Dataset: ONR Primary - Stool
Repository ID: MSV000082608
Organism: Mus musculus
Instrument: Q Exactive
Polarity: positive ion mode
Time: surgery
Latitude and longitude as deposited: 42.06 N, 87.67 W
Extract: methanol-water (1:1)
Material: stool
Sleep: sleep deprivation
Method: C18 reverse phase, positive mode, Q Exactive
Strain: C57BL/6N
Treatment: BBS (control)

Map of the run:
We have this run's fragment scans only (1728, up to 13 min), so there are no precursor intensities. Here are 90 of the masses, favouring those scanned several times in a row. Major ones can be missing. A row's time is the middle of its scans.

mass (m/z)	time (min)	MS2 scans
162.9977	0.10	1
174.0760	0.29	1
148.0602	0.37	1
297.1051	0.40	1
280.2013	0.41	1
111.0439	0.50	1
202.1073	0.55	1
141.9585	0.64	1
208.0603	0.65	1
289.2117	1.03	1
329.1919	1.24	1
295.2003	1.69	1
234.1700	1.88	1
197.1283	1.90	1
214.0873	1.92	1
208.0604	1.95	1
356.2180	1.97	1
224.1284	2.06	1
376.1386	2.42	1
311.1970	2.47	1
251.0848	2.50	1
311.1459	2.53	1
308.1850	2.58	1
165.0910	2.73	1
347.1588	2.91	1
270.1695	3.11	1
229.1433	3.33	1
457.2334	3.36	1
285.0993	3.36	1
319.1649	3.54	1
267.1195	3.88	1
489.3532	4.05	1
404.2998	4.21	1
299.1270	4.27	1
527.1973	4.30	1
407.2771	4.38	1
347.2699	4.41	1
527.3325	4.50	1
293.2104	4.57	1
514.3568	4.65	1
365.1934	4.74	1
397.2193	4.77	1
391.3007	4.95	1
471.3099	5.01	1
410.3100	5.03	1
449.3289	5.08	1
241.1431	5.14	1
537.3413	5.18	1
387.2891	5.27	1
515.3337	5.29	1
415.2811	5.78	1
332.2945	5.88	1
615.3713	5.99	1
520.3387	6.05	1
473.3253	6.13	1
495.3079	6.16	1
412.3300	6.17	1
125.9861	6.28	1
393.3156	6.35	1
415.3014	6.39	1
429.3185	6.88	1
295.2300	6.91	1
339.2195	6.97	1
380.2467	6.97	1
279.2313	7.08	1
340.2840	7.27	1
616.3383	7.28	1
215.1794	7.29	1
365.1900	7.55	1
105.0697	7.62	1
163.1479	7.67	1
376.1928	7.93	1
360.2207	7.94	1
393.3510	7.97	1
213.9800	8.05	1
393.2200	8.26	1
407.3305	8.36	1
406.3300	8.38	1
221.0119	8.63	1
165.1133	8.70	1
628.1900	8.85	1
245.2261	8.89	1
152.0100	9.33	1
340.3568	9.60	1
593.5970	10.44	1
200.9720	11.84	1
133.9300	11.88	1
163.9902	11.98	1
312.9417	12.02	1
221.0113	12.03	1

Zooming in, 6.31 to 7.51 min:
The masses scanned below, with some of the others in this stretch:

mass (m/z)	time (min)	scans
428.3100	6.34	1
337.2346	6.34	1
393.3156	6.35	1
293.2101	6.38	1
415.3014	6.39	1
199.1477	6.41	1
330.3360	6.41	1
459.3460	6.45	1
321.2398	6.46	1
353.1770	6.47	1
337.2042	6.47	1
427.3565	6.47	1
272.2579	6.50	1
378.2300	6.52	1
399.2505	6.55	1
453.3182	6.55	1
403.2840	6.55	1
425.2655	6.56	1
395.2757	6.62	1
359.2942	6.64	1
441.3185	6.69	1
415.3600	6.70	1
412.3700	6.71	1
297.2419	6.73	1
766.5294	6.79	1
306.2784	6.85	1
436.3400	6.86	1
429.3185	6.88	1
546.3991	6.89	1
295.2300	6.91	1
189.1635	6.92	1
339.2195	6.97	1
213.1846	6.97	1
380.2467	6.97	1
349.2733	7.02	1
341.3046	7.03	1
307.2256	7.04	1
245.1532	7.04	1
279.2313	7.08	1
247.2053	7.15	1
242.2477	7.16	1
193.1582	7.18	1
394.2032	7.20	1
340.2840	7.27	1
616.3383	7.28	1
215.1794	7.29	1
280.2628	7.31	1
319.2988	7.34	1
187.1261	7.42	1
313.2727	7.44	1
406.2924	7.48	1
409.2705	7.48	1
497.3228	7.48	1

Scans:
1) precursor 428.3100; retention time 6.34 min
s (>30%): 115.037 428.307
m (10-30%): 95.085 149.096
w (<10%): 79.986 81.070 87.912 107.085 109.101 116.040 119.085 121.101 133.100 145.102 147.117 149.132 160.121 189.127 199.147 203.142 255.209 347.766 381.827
Low-mass fragments fit 149.132 C11H17+, 145.102 C11H13+, 121.101 C9H13+, 119.085 C9H11+, 109.101 C8H13+, 107.085 C8H11+, 95.085 C7H11+.

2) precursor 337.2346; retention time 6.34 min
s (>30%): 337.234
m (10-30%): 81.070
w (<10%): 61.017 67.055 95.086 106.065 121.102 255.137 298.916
Tentative composition C18H34NaO4+. Confidence 0.71.
Possible structures for C18H34O4 [M+Na]+ (probability): 11-acetyloxyhexadecanoic acid, CCCCCC(CCCCCCCCCC(=O)O)OC(C)=O, p=0.11 | 8-hydroxy-8-(3-octyloxiran-2-yl)octanoic acid, CCCCCCCCC1OC1C(O)CCCCCCC(=O)O, p=0.03 | 18-hydroxy-(9,10)-epoxy-octadecanoate, O=C(O)CCCCCCCC1OC1CCCCCCCCO, p=0.03 | 8-[3-(2-hydroxyoctyl)oxiran-2-yl]octanoic acid, CCCCCCC(O)CC1OC1CCCCCCCC(=O)O, p=0.03 | not listed, p=0.80
Annotated peaks: 67.055 C5H7+ | 81.070 C6H9+ | 95.086 C7H11+ | 121.102 C9H13+ | 337.234 C18H34NaO4+ (precursor)

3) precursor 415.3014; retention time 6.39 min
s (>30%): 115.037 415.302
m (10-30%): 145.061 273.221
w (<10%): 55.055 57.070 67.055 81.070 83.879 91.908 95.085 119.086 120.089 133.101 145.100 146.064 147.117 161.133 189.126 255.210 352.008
Low-mass fragments fit 161.133 C12H17+, 147.117 C11H15+, 145.061 C5H9N2O3+, 119.086 C9H11+, 95.085 C7H11+, 55.055 C4H7+.

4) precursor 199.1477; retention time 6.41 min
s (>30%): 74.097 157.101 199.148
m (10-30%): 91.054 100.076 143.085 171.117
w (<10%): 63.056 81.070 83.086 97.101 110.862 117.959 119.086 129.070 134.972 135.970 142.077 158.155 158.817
Tentative composition C15H19+. Confidence 0.64.
Annotated peaks: 81.070 C6H9+ | 83.086 C6H11+ | 91.054 C7H7+ | 119.086 C9H11+ (C6H8 lost) | 129.070 C10H9+ (C5H10 lost) | 143.085 C11H11+ (C4H8 lost) | 157.101 C12H13+ (C3H6 lost) | 171.117 C13H15+ (C2H4 lost) | 199.148 C15H19+ (precursor)

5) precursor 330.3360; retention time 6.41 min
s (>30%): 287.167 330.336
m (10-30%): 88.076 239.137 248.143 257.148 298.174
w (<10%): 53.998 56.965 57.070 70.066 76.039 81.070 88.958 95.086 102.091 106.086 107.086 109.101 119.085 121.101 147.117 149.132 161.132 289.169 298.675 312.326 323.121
Tentative composition C20H44NO2+.

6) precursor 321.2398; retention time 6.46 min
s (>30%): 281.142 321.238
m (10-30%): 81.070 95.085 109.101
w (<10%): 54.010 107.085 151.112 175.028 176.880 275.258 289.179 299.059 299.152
Composition C18H34NaO3+; not identified further. Another ion of the same compound would help confirm this.

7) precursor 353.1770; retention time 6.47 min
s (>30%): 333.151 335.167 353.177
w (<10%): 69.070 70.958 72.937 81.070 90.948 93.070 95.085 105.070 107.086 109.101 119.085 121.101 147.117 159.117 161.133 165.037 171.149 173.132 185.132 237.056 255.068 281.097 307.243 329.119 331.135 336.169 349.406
Composition C20H22FN4O+; not identified further. This scan alone may not settle the call. Confidence 0.91.
Annotated peaks: 185.132 C14H17+ | 237.056 C13H6FN4+ | 335.167 C20H20FN4+ (H2O lost) | 353.177 C20H22FN4O+ (precursor)

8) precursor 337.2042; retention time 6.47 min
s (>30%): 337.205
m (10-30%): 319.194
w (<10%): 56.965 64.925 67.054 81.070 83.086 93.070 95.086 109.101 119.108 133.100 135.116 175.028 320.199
Losses from the precursor: H2O to 319.194. Low-mass fragments fit 109.101 C8H13+, 95.086 C7H11+, 93.070 C7H9+, 83.086 C6H11+, 81.070 C6H9+, 67.054 C5H7+. Ranked ion formulas (unconfirmed): C16H33O5S+, score 0.18.

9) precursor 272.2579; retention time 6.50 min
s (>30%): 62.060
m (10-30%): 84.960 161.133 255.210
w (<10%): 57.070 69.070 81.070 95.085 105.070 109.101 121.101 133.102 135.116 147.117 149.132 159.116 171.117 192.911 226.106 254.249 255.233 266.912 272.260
NAE 14:0, C16H33NO2, [M+H]+; N-acylethanolamine by its class-specific fragments.
Annotated peaks: 57.070 C4H9+ | 62.060 C2H8NO+ | 69.070 C5H9+ | 81.070 C6H9+ | 95.085 C7H11+ | 105.070 C8H9+ | 109.101 C8H13+ | 121.101 C9H13+ | 133.102 C10H13+ | 135.116 C10H15+ | 147.117 C11H15+ | 149.132 C11H17+ | 272.260 C16H34NO2+ (precursor)

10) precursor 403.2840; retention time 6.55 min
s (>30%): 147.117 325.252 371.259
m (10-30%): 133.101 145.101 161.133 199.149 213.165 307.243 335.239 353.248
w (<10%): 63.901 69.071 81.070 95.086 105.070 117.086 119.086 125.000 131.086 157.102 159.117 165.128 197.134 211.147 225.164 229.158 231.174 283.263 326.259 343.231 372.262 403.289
Ion C25H39O4+, likely [M+H]+ of C25H38O4; structure open. Confidence 0.97.
Possible structures for C25H38O4 [M+H]+ (probability): COC(=O)CCC(C)C1CCC2C3CCC4CC(=O)CCC4(C)C3CC(=O)C12C, p=0.27 | COC(=O)CCC(C)C1CCC2C3CCC4CC5CCC4(C)C3(O5)C(=O)CC12C, p=0.05 | COC(=O)CCC(C)C1CCC2C3C(=O)CC4CCCCC4(C)C3C(=O)CC12C, p=0.03 | not listed, p=0.65
Annotated peaks: 95.086 C7H11+ | 119.086 C9H11+ | 131.086 C10H11+ | 133.101 C10H13+ | 145.101 C11H13+ | 147.117 C11H15+ | 159.117 C12H15+ | 161.133 C12H17+ | 225.164 C17H21+ | 229.158 C16H21O+ | 231.174 C16H23O+ | 325.252 C23H33O+ (C2H6O3 lost) | 353.248 C24H33O2+ | 371.259 C24H35O3+ (CH4O lost) | 403.289 C25H39O4+ (precursor)

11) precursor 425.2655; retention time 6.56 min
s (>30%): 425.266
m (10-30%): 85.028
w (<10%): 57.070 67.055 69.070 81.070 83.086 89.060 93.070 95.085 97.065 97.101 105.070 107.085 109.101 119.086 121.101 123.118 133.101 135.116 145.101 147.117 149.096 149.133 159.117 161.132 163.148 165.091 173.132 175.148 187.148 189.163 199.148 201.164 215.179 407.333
Elutes with scan 10, and the two masses fit one molecule, C25H38O4, as [M+H]+ there and [M+Na]+ here. That would make the ion C25H38NaO4+.
Annotated peaks: 57.070 C4H9+ | 67.055 C5H7+ | 69.070 C5H9+ | 81.070 C6H9+ | 83.086 C6H11+ | 85.028 C4H5O2+ | 93.070 C7H9+ | 95.085 C7H11+ | 97.065 C6H9O+ | 97.101 C7H13+ | 105.070 C8H9+ | 107.085 C8H11+ | 109.101 C8H13+ | 119.086 C9H11+ | 121.101 C9H13+ | 123.118 C9H15+ | 133.101 C10H13+ | 135.116 C10H15+ | 145.101 C11H13+ | 147.117 C11H15+ | 149.096 C10H13O+ | 149.133 C11H17+ | 159.117 C12H15+ | 161.132 C12H17+ | 163.148 C12H19+ | 165.091 C10H13O2+ | 173.132 C13H17+ | 175.148 C13H19+ | 187.148 C14H19+ | 189.163 C14H21+ | 199.148 C15H19+ | 201.164 C15H21+ | 215.179 C16H23+ | 425.266 C25H38NaO4+ (precursor)

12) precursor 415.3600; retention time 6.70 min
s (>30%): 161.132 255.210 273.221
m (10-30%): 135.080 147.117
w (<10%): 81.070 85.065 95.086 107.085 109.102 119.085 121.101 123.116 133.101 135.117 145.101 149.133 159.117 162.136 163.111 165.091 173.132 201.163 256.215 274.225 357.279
Low-mass fragments fit 165.091 C10H13O2+, 161.132 C12H17+, 159.117 C12H15+, 149.133 C11H17+, 147.117 C11H15+, 135.080 C9H11O+, 133.101 C10H13+, 121.101 C9H13+, 119.085 C9H11+, 107.085 C8H11+, 95.086 C7H11+.

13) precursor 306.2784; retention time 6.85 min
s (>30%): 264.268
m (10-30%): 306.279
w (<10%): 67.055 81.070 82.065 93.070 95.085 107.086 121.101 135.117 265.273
Tentative composition C20H36NO+. Confidence 0.74.
Annotated peaks: 81.070 C6H9+ | 93.070 C7H9+ | 95.085 C7H11+ | 121.101 C9H13+ | 135.117 C10H15+ | 264.268 C18H34N+ (C2H2O lost) | 306.279 C20H36NO+ (precursor)

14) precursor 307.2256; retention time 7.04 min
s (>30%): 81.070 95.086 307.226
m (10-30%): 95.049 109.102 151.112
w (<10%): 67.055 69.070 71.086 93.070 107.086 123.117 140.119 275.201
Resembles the [M+H-H2O]+ spectrum of FA 18:2;O methyl ester (m/z 293.2475); the precursor differs by +O -H2. (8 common, 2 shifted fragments) Ion formula C19H31O3+. The scaffold is a hypothesis.
Annotated peaks: 67.055 C5H7+ | 69.070 C5H9+ | 81.070 C6H9+ | 93.070 C7H9+ | 95.049 C6H7O+ | 95.086 C7H11+ | 107.086 C8H11+ | 109.102 C8H13+ | 123.117 C9H15+ | 151.112 C10H15O+ | 275.201 C18H27O2+ (CH4O lost) | 307.226 C19H31O3+ (precursor)

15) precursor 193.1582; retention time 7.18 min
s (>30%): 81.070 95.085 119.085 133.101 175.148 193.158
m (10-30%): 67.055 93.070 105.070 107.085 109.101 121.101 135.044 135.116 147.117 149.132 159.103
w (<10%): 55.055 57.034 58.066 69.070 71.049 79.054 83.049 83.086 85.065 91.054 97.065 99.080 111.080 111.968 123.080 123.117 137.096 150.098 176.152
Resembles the [M+H-2H2O]+ spectrum of 12-Hydroxy lauric acid (O=C(O)CCCCCCCCCCCO, m/z 181.1587); the precursor differs by +C. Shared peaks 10, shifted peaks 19. That gives C13H21O+. The link is tentative.
Annotated peaks: 55.055 C4H7+ | 57.034 C3H5O+ | 67.055 C5H7+ | 69.070 C5H9+ | 71.049 C4H7O+ | 79.054 C6H7+ | 81.070 C6H9+ | 83.049 C5H7O+ | 83.086 C6H11+ | 85.065 C5H9O+ | 91.054 C7H7+ | 93.070 C7H9+ | 95.085 C7H11+ (C6H10O lost) | 97.065 C6H9O+ (C7H12 lost) | 99.080 C6H11O+ (C7H10 lost) | 105.070 C8H9+ (C5H12O lost) | 107.085 C8H11+ (C5H10O lost) | 109.101 C8H13+ (C5H8O lost) | 111.080 C7H11O+ (C6H10 lost) | 119.085 C9H11+ (C4H10O lost) | 121.101 C9H13+ (C4H8O lost) | 123.080 C8H11O+ (C5H10 lost) | 123.117 C9H15+ (C4H6O lost) | 133.101 C10H13+ (C3H8O lost) | 135.116 C10H15+ (C3H6O lost) | 137.096 C9H13O+ (C4H8 lost) | 147.117 C11H15+ (C2H6O lost) | 149.132 C11H17+ (C2H4O lost) | 175.148 C13H19+ (H2O lost) | 193.158 C13H21O+ (precursor)

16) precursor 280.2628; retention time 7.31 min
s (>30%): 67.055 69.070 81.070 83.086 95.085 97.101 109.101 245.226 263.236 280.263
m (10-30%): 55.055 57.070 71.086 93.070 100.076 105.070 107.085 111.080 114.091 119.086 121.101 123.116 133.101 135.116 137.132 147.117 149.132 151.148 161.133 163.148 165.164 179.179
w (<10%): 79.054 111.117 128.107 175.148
Composition C18H34NO+; not identified further. Confidence 1.00. Class: Fatty Acyls.
Annotated peaks: 55.055 C4H7+ | 57.070 C4H9+ | 67.055 C5H7+ | 69.070 C5H9+ | 71.086 C5H11+ | 79.054 C6H7+ | 81.070 C6H9+ | 83.086 C6H11+ | 93.070 C7H9+ | 95.085 C7H11+ | 97.101 C7H13+ | 100.076 C5H10NO+ | 105.070 C8H9+ | 107.085 C8H11+ | 109.101 C8H13+ | 111.080 C7H11O+ | 111.117 C8H15+ | 114.091 C6H12NO+ | 119.086 C9H11+ | 121.101 C9H13+ | 123.116 C9H15+ | 128.107 C7H14NO+ | 133.101 C10H13+ | 135.116 C10H15+ | 137.132 C10H17+ | 147.117 C11H15+ | 149.132 C11H17+ | 151.148 C11H19+ | 163.148 C12H19+ | 165.164 C12H21+ | 179.179 C13H23+ | 245.226 C18H29+ (H2O + NH3 lost) | 263.236 C18H31O+ (NH3 lost) | 280.263 C18H34NO+ (precursor)

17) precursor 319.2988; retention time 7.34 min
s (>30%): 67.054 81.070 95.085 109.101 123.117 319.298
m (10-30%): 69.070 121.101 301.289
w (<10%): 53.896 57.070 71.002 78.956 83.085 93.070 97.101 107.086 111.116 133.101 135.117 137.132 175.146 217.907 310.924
Composition C22H39O+; not identified further. Confidence 1.00.
Annotated peaks: 57.070 C4H9+ | 67.054 C5H7+ | 69.070 C5H9+ | 81.070 C6H9+ | 83.085 C6H11+ | 93.070 C7H9+ | 95.085 C7H11+ | 97.101 C7H13+ | 107.086 C8H11+ | 109.101 C8H13+ | 111.116 C8H15+ | 121.101 C9H13+ | 123.117 C9H15+ | 133.101 C10H13+ | 135.117 C10H15+ | 137.132 C10H17+ | 301.289 C22H37+ (H2O lost) | 319.298 C22H39O+ (precursor)

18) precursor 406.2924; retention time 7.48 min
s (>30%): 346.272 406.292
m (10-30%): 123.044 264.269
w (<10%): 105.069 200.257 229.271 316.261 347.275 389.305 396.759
Composition C22H41NNaO4+; not identified further. Confidence 0.95. Class: Carboxylic acids and derivatives.
Annotated peaks: 123.044 C7H7O2+ | 264.269 C18H34N+ | 346.272 C20H37NNaO2+ (C2H4O2 lost) | 406.292 C22H41NNaO4+ (precursor)

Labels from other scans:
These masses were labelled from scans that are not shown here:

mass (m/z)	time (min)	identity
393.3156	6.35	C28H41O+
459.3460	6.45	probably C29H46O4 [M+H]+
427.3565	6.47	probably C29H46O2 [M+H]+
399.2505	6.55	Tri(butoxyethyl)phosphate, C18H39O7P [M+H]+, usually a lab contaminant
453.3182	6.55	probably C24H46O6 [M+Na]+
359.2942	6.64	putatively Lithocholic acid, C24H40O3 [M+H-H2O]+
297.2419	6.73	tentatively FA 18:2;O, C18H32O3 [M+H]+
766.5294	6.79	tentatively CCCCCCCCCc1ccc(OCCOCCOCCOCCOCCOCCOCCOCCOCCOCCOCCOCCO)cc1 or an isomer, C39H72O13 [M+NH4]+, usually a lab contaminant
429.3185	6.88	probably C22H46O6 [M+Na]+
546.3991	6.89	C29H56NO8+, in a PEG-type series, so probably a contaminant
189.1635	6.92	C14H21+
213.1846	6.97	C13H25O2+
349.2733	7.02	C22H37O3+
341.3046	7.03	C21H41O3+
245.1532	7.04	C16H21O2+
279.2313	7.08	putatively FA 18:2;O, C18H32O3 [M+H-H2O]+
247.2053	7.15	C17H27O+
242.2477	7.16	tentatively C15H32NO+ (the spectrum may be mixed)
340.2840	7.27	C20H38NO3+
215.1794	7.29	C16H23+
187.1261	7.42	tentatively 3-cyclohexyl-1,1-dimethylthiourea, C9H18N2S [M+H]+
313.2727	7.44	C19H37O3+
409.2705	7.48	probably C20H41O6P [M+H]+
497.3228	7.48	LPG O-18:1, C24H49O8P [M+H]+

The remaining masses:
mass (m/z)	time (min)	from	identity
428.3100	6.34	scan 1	no label
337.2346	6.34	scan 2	tentatively C18H34NaO4+
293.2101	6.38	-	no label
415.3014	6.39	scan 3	no label
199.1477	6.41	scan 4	tentatively C15H19+
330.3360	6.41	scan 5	tentatively C20H44NO2+
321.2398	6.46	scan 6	probably C18H34NaO3+
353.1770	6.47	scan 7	probably C20H22FN4O+
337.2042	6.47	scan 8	no label
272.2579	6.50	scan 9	NAE 14:0, C16H33NO2 [M+H]+
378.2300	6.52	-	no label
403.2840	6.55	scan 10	probably C25H38O4 [M+H]+
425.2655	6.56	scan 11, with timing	probably [M+Na]+ of the molecule that gives 403.2840 (C25H38O4)
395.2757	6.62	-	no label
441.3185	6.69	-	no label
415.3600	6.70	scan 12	no label
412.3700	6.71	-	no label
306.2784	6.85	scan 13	tentatively C20H36NO+
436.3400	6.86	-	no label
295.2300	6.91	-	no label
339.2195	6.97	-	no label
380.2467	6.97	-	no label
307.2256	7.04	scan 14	C19H31O3+
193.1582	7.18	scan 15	C13H21O+
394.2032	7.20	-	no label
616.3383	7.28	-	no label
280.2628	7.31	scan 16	C18H34NO+
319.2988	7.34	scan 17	C22H39O+
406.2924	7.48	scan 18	C22H41NNaO4+

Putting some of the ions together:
- At 6.55 min, 2 masses probably come from one molecule, C25H38O4: 403.2840 [M+H]+ and 425.2655 [M+Na]+.